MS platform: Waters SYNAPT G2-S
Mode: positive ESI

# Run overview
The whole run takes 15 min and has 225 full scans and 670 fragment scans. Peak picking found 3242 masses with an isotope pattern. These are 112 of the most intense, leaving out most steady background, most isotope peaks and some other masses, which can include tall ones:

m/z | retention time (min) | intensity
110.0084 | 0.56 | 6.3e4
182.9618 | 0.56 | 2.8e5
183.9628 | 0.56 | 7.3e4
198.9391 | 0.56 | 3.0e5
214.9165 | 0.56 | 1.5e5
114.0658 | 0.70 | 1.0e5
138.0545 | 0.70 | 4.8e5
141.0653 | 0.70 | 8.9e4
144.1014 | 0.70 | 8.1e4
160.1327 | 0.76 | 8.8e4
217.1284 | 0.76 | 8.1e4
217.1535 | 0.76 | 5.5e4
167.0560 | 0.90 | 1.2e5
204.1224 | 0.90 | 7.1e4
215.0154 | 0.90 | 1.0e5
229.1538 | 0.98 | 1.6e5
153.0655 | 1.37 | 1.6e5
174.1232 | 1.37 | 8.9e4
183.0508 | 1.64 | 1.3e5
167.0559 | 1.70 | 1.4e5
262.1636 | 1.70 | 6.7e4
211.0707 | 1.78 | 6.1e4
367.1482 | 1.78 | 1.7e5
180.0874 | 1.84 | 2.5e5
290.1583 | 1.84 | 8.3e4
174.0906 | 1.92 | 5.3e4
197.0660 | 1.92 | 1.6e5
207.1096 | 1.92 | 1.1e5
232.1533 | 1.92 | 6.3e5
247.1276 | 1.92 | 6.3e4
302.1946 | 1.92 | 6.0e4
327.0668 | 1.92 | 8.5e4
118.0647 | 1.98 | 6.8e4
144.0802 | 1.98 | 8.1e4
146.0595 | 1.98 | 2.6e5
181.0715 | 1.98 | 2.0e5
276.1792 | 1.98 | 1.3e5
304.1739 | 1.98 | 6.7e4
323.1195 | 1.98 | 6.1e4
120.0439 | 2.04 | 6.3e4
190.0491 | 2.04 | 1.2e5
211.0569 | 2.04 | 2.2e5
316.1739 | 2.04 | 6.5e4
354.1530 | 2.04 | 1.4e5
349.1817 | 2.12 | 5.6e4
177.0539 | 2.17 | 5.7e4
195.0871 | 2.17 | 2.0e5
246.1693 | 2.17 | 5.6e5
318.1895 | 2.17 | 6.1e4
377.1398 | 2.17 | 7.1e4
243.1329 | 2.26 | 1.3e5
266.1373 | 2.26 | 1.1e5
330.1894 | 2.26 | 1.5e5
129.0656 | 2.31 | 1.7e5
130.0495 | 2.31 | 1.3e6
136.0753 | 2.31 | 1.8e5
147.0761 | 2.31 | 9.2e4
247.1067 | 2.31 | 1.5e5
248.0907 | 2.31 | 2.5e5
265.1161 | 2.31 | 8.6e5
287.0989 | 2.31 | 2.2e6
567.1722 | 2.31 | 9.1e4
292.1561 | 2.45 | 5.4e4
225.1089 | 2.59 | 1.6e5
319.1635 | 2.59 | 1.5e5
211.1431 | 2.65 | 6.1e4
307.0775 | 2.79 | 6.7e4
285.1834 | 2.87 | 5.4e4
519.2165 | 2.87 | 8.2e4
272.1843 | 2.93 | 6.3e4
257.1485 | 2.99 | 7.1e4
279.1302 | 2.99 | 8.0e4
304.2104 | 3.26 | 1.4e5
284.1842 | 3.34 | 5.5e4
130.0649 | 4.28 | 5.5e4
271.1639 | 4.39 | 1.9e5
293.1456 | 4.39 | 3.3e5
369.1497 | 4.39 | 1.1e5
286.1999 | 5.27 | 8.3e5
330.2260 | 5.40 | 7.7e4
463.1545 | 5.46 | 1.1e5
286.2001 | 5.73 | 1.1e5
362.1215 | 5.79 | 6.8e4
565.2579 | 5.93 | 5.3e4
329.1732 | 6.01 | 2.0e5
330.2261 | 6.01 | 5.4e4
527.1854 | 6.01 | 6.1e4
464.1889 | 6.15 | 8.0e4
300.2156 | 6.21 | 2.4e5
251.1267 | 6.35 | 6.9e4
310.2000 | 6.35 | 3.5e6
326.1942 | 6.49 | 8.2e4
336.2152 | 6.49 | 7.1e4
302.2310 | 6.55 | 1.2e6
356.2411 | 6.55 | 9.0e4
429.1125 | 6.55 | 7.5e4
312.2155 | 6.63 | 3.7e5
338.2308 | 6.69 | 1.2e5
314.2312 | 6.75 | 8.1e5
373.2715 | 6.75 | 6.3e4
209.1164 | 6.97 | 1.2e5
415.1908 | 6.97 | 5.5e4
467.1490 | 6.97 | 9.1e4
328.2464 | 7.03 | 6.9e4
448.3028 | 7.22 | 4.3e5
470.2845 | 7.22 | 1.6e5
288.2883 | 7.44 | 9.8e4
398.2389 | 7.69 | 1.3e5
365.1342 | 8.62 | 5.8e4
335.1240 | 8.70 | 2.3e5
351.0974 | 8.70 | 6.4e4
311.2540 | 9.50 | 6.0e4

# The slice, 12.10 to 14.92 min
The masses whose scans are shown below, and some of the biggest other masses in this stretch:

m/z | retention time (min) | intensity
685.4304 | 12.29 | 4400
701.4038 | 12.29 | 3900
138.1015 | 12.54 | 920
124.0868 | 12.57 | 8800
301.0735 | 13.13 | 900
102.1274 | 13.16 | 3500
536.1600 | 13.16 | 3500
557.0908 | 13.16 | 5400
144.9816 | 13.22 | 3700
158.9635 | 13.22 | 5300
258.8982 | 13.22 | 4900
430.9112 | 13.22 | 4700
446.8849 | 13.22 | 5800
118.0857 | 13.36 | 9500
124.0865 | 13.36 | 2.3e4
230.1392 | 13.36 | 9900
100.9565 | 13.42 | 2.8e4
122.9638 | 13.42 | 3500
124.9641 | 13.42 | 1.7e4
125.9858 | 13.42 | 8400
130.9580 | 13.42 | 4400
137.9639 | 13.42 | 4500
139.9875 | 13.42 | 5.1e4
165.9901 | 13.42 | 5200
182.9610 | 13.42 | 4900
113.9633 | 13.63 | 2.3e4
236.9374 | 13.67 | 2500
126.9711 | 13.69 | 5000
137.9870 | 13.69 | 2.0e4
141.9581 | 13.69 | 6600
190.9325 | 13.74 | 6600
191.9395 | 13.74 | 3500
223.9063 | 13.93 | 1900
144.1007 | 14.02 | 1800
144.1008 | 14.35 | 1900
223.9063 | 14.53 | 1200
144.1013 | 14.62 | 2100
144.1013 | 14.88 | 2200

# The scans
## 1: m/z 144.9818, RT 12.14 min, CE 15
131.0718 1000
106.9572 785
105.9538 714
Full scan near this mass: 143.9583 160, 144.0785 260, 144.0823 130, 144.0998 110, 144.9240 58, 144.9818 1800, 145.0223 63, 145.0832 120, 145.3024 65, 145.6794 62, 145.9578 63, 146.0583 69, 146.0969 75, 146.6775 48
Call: Tentative composition C2H7ClO3P+. Much of the strong signal is not assigned to this ion.

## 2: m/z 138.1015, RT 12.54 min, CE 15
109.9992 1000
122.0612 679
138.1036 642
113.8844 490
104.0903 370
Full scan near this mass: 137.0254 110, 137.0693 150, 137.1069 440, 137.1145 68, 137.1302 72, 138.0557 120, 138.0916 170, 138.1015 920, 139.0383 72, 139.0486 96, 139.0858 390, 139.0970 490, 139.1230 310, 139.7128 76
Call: Tentative composition C7H12N3+. This scan alone may not settle the call. Much of the strong signal is not assigned to this ion. The spectrum may be mixed.

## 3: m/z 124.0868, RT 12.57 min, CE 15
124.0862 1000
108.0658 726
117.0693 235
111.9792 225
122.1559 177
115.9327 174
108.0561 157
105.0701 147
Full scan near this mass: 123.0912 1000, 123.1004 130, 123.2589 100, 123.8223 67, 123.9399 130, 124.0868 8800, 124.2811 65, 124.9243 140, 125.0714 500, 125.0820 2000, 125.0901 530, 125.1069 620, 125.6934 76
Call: Tentative composition C6H10N3+. Much of the strong signal is not assigned to this ion.

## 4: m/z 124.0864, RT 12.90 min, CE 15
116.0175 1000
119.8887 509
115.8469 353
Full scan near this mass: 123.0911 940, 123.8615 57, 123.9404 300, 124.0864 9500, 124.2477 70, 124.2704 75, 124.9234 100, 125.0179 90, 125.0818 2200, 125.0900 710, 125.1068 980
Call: Tentative composition C6H10N3+. Much of the strong signal is not assigned to this ion.

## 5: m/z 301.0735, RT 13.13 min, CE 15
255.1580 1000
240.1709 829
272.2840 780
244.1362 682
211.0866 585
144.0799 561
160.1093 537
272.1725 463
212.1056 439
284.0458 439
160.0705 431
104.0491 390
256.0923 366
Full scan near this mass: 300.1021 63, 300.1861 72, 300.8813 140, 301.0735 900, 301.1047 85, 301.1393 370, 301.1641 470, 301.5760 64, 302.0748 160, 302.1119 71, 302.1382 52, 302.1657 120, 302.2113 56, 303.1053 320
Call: The ion is C18H15NaOP+. This ion alone may not settle the call. Much of the strong signal is not assigned to this ion. The spectrum may be mixed.

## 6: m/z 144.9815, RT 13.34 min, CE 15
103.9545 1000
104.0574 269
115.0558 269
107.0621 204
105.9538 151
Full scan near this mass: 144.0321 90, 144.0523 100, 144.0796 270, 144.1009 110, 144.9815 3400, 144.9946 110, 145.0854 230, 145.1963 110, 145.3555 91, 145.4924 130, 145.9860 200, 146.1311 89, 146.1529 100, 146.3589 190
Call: Likely inorganic or metal-containing ion. This scan alone may not settle the call. (p = 0.78) The spectrum may be mixed.

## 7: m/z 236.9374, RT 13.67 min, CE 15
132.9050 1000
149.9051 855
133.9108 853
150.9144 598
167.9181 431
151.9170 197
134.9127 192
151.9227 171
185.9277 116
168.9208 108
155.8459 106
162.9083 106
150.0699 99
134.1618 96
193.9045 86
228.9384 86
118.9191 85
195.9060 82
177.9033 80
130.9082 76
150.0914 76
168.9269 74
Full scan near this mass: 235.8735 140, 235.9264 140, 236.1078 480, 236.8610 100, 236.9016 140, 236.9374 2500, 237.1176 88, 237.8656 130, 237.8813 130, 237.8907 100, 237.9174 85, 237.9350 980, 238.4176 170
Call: Likely inorganic or metal-containing ion. (p = 0.80)

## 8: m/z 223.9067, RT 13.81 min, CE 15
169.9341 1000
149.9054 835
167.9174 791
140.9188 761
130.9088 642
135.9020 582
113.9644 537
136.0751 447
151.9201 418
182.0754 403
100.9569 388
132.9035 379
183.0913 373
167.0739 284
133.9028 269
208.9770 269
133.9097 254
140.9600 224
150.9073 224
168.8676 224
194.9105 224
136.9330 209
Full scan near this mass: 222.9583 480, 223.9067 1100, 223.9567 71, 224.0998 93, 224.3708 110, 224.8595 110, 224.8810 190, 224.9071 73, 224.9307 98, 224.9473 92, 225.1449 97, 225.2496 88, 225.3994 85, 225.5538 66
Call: Likely inorganic or metal-containing ion. This scan alone may not settle the call. (p = 0.78) The spectrum may be mixed.

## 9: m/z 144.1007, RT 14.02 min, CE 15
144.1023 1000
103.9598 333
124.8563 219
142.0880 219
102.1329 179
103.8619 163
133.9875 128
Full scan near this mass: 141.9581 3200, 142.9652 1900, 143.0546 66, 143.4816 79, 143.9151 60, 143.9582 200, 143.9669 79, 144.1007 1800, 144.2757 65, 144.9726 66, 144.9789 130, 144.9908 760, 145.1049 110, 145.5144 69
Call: Tentative composition C7H14NO2+. This scan alone may not settle the call. Much of the strong signal is not assigned to this ion.

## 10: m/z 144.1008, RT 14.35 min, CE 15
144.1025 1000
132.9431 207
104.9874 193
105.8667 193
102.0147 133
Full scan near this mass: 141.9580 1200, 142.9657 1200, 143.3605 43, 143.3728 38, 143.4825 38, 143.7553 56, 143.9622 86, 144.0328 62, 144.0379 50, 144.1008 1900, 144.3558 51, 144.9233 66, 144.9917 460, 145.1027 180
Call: Tentative composition C7H14NO2+.

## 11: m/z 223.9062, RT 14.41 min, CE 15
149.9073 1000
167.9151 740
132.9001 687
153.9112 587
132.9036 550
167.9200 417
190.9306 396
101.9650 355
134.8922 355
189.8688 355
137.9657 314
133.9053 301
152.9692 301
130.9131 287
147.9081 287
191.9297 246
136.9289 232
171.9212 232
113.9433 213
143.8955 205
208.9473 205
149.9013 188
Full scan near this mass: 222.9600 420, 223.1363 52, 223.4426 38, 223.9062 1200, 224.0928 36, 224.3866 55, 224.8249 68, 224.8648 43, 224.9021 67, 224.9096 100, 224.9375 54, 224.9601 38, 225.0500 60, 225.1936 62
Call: Likely inorganic or metal-containing ion. This scan alone may not settle the call. (p = 0.78)

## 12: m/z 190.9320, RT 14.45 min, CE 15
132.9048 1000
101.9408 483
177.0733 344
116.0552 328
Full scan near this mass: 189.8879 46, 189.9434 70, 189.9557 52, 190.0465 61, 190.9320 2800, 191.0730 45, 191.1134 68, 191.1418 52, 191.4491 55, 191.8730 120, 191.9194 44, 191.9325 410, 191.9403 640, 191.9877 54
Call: Likely inorganic or metal-containing ion. (p = 0.80)

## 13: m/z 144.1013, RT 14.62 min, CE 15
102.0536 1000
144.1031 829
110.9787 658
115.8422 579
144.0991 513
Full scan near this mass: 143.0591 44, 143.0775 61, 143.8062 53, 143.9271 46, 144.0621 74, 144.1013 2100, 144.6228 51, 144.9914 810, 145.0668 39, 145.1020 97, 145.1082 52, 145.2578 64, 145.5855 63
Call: Tentative composition C7H14NO2+. This scan alone may not settle the call.

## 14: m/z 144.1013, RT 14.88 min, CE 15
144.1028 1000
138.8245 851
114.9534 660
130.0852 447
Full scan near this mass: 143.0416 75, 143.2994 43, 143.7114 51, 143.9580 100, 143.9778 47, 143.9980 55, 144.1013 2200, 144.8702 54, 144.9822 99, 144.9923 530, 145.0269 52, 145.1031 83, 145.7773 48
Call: Tentative composition C7H14NO2+.

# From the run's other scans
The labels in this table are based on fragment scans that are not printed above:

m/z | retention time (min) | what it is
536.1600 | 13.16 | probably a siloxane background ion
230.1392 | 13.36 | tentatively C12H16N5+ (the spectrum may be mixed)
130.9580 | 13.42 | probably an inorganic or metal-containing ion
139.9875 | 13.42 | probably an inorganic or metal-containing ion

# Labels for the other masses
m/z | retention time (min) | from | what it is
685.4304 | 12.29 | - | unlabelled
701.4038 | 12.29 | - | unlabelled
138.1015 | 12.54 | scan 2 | tentatively C7H12N3+ (the spectrum may be mixed)
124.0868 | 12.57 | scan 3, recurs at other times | tentatively C6H10N3+ (the spectrum may be mixed) (perhaps background, or a peak's tail)
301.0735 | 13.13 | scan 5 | probably C18H15NaOP+ (the spectrum may be mixed)
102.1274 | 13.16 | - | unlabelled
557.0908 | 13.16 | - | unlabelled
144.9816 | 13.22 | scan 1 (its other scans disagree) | tentatively C2H7ClO3P+ (the spectrum may be mixed)
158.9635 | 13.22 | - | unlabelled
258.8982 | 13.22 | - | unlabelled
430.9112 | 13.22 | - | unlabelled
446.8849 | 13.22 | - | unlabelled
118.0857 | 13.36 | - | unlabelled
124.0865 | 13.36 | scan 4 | tentatively C6H10N3+ (the spectrum may be mixed)
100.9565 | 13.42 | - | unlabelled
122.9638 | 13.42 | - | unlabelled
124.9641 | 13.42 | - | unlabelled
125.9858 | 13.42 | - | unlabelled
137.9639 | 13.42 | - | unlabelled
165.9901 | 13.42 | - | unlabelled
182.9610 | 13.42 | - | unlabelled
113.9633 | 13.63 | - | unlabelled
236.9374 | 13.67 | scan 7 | probably an inorganic or metal-containing ion
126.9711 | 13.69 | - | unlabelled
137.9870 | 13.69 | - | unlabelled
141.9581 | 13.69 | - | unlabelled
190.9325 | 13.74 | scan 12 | probably an inorganic or metal-containing ion
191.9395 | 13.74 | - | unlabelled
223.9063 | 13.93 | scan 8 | probably an inorganic or metal-containing ion
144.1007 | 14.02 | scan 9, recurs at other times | tentatively C7H14NO2+ (the spectrum may be mixed) (perhaps background, or a peak's tail)
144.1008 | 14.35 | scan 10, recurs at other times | tentatively C7H14NO2+ (perhaps background, or a peak's tail)
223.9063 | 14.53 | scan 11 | probably an inorganic or metal-containing ion
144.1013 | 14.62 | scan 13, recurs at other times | tentatively C7H14NO2+ (perhaps background, or a peak's tail)
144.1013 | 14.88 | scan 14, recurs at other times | tentatively C7H14NO2+ (perhaps background, or a peak's tail)